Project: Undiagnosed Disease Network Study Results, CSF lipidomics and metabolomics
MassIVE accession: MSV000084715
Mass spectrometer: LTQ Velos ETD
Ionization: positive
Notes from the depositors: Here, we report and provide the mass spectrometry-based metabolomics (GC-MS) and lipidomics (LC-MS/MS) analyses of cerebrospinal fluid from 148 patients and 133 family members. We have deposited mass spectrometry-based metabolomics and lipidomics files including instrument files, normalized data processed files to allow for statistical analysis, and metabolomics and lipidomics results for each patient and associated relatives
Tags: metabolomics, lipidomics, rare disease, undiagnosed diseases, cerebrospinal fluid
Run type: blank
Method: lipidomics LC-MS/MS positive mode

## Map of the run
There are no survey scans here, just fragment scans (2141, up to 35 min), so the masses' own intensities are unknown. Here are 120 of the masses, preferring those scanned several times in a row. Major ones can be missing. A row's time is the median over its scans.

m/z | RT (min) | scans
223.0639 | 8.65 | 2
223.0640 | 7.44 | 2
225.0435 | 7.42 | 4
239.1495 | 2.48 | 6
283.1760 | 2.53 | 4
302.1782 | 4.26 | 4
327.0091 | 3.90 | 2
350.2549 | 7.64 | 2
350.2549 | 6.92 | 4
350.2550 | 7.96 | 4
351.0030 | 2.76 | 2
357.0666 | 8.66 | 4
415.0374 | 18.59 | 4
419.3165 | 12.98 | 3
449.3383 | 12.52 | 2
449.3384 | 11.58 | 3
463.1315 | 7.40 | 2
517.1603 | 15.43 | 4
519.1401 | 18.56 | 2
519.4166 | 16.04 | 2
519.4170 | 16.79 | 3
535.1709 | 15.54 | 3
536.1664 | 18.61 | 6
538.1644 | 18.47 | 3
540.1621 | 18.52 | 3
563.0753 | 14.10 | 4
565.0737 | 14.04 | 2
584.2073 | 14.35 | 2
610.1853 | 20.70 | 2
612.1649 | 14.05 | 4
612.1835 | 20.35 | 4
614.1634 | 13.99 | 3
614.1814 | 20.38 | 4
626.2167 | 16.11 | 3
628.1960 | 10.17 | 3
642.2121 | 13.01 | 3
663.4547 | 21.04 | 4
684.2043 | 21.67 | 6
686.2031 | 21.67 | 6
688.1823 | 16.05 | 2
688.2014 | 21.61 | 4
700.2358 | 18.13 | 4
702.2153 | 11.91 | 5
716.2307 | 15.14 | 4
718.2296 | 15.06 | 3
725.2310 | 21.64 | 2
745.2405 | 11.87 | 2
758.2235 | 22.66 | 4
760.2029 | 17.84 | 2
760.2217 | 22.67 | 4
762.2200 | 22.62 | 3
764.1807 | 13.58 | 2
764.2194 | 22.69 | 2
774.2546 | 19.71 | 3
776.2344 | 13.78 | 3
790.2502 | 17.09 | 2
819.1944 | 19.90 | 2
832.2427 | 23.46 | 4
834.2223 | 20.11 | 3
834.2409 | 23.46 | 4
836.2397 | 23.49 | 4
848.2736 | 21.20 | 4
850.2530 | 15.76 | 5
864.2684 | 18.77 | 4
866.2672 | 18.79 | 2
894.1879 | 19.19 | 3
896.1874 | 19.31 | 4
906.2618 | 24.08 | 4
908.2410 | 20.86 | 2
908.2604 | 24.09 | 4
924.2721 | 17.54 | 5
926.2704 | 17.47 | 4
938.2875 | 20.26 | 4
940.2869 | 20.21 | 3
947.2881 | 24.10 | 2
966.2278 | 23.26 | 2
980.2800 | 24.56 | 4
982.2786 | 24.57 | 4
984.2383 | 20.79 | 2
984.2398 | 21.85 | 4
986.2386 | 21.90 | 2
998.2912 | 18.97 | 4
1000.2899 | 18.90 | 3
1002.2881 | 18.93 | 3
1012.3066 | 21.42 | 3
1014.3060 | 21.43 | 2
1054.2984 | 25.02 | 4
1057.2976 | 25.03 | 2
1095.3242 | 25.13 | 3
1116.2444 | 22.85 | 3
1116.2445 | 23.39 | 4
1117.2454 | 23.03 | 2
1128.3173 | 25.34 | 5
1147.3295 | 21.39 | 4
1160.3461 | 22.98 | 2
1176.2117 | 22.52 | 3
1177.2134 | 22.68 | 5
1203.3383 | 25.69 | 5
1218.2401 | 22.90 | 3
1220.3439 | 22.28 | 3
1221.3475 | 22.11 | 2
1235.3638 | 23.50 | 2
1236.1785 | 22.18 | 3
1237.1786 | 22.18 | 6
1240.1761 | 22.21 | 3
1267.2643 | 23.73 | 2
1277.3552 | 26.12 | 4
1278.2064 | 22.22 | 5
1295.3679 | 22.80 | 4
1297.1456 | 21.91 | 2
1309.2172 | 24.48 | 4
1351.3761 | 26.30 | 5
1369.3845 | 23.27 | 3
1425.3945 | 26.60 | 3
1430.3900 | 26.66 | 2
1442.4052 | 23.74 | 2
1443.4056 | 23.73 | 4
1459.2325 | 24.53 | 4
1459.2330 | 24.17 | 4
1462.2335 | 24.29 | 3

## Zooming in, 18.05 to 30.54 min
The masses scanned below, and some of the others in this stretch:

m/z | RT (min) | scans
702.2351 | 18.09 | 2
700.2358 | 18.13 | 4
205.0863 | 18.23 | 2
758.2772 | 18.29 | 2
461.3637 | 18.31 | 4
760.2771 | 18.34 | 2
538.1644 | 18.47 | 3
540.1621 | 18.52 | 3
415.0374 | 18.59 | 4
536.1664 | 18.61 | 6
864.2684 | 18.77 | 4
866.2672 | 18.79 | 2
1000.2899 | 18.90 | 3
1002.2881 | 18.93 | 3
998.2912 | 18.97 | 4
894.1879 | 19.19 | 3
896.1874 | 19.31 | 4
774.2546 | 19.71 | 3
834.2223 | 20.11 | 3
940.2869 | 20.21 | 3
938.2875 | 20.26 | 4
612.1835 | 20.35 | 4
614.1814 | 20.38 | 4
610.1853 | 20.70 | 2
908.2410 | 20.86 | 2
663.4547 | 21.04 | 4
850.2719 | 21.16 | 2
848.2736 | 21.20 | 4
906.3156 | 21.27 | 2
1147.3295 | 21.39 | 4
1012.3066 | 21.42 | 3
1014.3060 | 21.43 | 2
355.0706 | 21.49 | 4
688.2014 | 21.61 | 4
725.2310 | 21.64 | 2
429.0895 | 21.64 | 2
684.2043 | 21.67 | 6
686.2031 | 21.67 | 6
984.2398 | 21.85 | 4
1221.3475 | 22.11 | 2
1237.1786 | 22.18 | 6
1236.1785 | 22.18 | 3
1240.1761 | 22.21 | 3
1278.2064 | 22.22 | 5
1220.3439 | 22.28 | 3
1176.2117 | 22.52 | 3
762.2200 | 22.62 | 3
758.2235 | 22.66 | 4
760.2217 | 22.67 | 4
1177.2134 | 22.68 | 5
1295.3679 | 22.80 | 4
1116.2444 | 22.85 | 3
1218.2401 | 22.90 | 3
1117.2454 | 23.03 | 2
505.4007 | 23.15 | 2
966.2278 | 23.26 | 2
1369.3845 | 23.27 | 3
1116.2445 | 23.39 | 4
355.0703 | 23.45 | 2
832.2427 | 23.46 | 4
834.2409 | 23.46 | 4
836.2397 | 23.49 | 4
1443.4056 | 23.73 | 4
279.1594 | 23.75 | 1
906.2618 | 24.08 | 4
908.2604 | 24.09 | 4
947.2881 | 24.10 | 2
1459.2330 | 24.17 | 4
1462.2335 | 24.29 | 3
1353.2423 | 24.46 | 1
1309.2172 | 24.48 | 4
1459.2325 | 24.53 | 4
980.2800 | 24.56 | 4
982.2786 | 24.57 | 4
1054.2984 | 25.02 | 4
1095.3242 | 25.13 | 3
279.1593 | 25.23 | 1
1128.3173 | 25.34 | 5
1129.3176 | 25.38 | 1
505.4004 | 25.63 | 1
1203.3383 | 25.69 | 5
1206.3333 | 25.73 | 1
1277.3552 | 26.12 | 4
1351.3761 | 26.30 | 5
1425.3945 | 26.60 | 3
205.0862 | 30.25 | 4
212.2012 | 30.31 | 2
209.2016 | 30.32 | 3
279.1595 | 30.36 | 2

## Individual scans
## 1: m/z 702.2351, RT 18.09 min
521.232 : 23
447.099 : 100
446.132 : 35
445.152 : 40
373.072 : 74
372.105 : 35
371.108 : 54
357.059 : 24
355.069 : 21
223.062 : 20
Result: Reads as siloxane background ion. A better scan would help confirm this. Estimated probability 0.93.

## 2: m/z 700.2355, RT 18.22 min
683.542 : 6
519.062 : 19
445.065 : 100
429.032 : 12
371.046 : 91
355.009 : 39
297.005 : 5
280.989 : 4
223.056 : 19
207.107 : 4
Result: Reads as siloxane background ion. A better scan would help confirm this. Estimated probability 0.93.

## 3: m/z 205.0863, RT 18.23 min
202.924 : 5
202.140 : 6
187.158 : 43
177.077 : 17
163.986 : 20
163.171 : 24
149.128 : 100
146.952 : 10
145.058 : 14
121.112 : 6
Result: Best ion formula, uncertain: C12H13O3+. A better scan would help confirm this. Some main peaks are unassigned, so the spectrum may be mixed.

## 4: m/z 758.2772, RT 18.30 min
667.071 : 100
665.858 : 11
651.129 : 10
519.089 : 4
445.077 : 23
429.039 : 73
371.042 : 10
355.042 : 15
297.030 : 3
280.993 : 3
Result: Reads as siloxane background ion. A better scan would help confirm this. Estimated probability 0.93.

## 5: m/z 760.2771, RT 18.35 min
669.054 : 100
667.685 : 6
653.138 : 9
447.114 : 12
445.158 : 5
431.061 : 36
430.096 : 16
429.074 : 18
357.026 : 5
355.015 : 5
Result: Reads as siloxane background ion. A better scan would help confirm this. Estimated probability 0.93.

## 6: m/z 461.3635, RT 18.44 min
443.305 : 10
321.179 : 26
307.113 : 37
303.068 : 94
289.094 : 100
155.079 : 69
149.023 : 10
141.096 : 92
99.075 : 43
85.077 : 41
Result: Best ion formula, uncertain: C29H49O4+. A better scan would help confirm this. Some main peaks are unassigned, so the spectrum may be mixed.

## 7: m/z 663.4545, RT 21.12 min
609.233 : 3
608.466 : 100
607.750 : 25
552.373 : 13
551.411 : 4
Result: Ion formula C42H64O4P+; adduct and structure open. A better scan would help confirm this. Some main peaks are unassigned, so the spectrum may be mixed.

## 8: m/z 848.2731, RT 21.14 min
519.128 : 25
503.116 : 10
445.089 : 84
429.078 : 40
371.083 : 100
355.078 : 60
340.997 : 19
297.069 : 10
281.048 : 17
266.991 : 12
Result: Reads as siloxane background ion. A better scan would help confirm this. Estimated probability 0.93.

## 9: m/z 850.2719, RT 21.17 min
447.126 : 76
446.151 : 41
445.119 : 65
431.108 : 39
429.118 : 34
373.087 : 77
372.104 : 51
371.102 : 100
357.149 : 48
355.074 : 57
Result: Reads as siloxane background ion. A better scan would help confirm this. Estimated probability 0.93.

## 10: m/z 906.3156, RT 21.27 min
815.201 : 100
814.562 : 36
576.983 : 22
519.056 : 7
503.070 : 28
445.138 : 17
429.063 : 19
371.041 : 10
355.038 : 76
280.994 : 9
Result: Reads as siloxane background ion. A better scan would help confirm this. Estimated probability 0.93.

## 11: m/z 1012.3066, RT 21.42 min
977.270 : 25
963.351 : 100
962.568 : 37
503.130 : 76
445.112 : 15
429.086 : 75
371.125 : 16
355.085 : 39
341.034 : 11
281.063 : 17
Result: Reads as siloxane background ion. A better scan would help confirm this. Estimated probability 0.93.

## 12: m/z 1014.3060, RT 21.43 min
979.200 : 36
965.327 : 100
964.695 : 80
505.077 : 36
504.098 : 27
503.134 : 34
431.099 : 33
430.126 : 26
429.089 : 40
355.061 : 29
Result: Reads as siloxane background ion. A better scan would help confirm this. Estimated probability 0.93.

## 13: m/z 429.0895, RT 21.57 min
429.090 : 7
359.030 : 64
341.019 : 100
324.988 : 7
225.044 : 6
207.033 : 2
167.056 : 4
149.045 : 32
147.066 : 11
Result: Reads as siloxane background ion. Estimated probability 0.95.

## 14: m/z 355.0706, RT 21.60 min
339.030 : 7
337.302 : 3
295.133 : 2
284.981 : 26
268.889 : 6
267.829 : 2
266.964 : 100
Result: Reads as siloxane background ion. A better scan would help confirm this. Estimated probability 0.93.

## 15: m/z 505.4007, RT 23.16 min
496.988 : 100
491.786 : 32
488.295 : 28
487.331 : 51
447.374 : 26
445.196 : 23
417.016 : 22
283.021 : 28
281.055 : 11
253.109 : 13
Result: Best ion formula, uncertain: C30H53N2O4+. A better scan would help confirm this.

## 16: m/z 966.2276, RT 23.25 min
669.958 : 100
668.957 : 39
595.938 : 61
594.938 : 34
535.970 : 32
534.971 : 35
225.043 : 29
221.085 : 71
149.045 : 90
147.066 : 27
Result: Reads as siloxane background ion. Estimated probability 0.95.

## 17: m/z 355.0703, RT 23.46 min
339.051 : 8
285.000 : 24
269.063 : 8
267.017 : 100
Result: Reads as siloxane background ion. A better scan would help confirm this. Estimated probability 0.93.

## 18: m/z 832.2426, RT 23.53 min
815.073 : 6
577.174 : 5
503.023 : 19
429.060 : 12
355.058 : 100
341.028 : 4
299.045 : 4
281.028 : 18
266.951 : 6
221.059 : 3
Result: Reads as siloxane background ion. A better scan would help confirm this. Estimated probability 0.93.

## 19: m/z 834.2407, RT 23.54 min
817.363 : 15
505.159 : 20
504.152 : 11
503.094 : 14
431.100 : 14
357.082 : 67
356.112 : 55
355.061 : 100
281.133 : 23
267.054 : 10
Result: Reads as siloxane background ion. A better scan would help confirm this. Estimated probability 0.93.

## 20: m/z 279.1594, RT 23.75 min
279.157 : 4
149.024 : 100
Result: C16H23O4+; most likely C16H22O4 as [M+H]+. No structure assigned. Estimated probability 0.88.
Structure candidates for C16H22O4 [M+H]+, most likely first:
17% Diisobutyl phthalate, CC(C)COC(=O)c1ccccc1C(=O)OCC(C)C
7% Dibutyl phthalate, CCCCOC(=O)c1ccccc1C(=O)OCCCC
6% Octyl hydrogen phthalate, CCCCCCCCOC(=O)c1ccccc1C(=O)O
70% other

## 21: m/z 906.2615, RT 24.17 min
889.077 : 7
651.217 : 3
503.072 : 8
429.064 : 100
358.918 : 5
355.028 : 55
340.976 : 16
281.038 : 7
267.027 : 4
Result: Reads as siloxane background ion. A better scan would help confirm this. Estimated probability 0.93.

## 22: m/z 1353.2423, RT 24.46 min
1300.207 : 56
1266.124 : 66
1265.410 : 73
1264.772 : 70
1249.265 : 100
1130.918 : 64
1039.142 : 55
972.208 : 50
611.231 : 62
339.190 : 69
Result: Best ion formula, uncertain: C82H166N3O10+. This ion alone may not settle the call.

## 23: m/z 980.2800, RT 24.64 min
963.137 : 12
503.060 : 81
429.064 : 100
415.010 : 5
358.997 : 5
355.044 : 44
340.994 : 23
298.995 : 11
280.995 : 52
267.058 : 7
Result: Reads as siloxane background ion. A better scan would help confirm this. Estimated probability 0.93.

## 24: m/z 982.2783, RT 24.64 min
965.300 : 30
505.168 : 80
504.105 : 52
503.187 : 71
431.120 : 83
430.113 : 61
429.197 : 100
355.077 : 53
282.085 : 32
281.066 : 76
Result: Reads as siloxane background ion. A better scan would help confirm this. Estimated probability 0.93.

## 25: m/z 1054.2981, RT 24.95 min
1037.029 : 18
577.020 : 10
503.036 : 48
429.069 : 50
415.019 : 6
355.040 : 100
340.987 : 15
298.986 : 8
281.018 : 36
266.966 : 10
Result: Reads as siloxane background ion. A better scan would help confirm this. Estimated probability 0.93.

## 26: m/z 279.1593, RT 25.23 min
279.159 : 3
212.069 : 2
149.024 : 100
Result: C16H23O4+; most likely C16H22O4 as [M+H]+. No structure assigned. Estimated probability 0.84.
Structure candidates for C16H22O4 [M+H]+, most likely first:
26% Diisobutyl phthalate, CC(C)COC(=O)c1ccccc1C(=O)OCC(C)C
7% Dibutyl phthalate, CCCCOC(=O)c1ccccc1C(=O)OCCCC
5% Octyl hydrogen phthalate, CCCCCCCCOC(=O)c1ccccc1C(=O)O
62% other

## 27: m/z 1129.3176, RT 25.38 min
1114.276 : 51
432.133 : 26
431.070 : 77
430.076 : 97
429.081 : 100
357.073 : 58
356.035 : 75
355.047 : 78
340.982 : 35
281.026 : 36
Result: Reads as siloxane background ion. A better scan would help confirm this. Estimated probability 0.93.

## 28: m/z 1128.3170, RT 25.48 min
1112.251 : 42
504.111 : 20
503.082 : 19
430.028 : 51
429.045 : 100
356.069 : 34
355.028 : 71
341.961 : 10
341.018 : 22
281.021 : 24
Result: Reads as siloxane background ion. A better scan would help confirm this. Estimated probability 0.93.

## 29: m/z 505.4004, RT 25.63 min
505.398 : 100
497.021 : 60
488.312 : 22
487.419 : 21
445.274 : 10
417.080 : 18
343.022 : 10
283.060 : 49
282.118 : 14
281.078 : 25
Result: Best ion formula, uncertain: C30H53N2O4+. A better scan would help confirm this. Some main peaks are unassigned, so the spectrum may be mixed.

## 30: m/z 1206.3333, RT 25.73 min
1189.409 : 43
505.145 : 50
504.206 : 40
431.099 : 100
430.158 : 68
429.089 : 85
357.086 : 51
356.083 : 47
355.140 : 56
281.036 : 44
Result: Reads as siloxane background ion. A better scan would help confirm this. Estimated probability 0.93.

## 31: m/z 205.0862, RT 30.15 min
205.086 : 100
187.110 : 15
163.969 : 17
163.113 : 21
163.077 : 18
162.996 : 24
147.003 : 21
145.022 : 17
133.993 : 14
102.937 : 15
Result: Best ion formula, uncertain: C12H13O3+. A better scan would help confirm this.

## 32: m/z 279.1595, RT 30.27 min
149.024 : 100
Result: C16H23O4+; most likely C16H22O4 as [M+H]+. No structure assigned. Estimated probability 0.80. Class: Benzene and substituted derivatives.
Structure candidates for C16H22O4 [M+H]+, most likely first:
17% Diisobutyl phthalate, CC(C)COC(=O)c1ccccc1C(=O)OCC(C)C
6% Octyl hydrogen phthalate, CCCCCCCCOC(=O)c1ccccc1C(=O)O
6% Dibutyl phthalate, CCCCOC(=O)c1ccccc1C(=O)OCCCC
71% other

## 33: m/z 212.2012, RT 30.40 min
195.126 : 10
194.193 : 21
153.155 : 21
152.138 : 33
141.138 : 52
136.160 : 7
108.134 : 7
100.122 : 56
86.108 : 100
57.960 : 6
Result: Best ion formula, uncertain: C13H26NO+. A better scan would help confirm this.

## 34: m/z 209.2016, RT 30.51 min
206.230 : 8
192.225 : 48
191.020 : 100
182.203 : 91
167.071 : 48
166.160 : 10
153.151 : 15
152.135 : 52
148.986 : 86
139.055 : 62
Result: Ion formula C13H25N2+; adduct and structure open. A better scan would help confirm this.

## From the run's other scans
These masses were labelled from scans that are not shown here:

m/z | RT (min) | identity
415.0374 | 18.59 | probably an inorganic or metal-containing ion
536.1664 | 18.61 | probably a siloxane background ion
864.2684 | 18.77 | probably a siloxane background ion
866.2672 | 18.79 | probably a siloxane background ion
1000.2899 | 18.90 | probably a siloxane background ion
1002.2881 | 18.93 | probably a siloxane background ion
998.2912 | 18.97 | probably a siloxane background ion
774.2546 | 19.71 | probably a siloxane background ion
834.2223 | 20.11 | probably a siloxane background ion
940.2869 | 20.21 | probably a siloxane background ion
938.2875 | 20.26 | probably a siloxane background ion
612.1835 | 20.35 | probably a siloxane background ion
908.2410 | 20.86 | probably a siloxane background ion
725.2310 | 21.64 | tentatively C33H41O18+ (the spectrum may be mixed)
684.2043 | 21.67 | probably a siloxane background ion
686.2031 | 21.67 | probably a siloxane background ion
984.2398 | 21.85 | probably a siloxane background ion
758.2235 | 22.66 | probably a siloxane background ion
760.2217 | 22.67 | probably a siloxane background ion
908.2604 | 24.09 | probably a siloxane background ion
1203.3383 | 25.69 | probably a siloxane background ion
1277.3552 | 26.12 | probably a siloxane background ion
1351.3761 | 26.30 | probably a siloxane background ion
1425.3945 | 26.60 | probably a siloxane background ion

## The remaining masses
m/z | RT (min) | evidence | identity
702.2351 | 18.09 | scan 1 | probably a siloxane background ion
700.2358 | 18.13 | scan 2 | probably a siloxane background ion
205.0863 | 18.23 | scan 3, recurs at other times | tentatively C12H13O3+ (the spectrum may be mixed) (perhaps background, or a peak's tail)
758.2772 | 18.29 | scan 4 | probably a siloxane background ion
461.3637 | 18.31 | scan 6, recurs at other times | tentatively C29H49O4+ (the spectrum may be mixed) (perhaps background, or a peak's tail)
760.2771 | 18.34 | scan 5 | probably a siloxane background ion
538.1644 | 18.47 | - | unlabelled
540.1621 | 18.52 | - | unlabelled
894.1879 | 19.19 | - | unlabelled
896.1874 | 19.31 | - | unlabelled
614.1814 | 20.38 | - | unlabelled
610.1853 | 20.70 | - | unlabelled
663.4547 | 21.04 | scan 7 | probably C42H64O4P+ (the spectrum may be mixed)
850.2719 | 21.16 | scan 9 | probably a siloxane background ion
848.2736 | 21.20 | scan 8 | probably a siloxane background ion
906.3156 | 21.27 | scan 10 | probably a siloxane background ion
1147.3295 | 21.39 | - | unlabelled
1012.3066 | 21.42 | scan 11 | probably a siloxane background ion
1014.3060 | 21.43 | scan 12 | probably a siloxane background ion
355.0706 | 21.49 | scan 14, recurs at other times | probably a siloxane background ion (perhaps background, or a peak's tail)
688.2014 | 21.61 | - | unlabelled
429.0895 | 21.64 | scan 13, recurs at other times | probably a siloxane background ion (perhaps background, or a peak's tail)
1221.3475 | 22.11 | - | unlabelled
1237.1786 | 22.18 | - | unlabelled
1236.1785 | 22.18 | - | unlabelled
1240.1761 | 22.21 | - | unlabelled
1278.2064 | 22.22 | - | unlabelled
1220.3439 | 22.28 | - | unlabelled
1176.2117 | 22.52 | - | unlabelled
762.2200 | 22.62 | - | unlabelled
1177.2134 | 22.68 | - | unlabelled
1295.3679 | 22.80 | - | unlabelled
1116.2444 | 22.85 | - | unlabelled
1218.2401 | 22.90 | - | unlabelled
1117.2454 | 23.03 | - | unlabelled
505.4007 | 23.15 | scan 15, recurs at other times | tentatively C30H53N2O4+ (perhaps background, or a peak's tail)
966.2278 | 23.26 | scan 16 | probably a siloxane background ion
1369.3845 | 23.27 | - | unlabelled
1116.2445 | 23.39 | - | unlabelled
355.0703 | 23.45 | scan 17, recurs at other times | probably a siloxane background ion (perhaps background, or a peak's tail)
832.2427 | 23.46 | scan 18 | probably a siloxane background ion
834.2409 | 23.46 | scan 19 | probably a siloxane background ion
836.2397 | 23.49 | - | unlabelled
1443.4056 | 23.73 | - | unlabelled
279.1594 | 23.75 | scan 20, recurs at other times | probably C16H22O4 [M+H]+ (perhaps background, or a peak's tail)
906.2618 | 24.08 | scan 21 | probably a siloxane background ion
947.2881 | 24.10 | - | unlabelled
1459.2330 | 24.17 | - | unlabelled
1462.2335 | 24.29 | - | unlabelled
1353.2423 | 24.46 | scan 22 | tentatively C82H166N3O10+
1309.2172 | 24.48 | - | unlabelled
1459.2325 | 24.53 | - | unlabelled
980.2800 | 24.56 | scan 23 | probably a siloxane background ion
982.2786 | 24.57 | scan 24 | probably a siloxane background ion
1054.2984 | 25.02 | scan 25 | probably a siloxane background ion
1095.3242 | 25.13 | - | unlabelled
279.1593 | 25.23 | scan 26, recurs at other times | probably C16H22O4 [M+H]+ (perhaps background, or a peak's tail)
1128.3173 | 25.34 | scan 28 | probably a siloxane background ion
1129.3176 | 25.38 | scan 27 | probably a siloxane background ion
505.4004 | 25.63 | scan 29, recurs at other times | tentatively C30H53N2O4+ (the spectrum may be mixed) (perhaps background, or a peak's tail)
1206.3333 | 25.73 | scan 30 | probably a siloxane background ion
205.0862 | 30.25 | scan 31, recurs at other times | tentatively C12H13O3+ (perhaps background, or a peak's tail)
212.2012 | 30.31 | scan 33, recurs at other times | tentatively C13H26NO+ (perhaps background, or a peak's tail)
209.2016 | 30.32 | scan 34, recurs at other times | probably C13H25N2+ (perhaps background, or a peak's tail)
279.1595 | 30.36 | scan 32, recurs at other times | probably C16H22O4 [M+H]+ (perhaps background, or a peak's tail)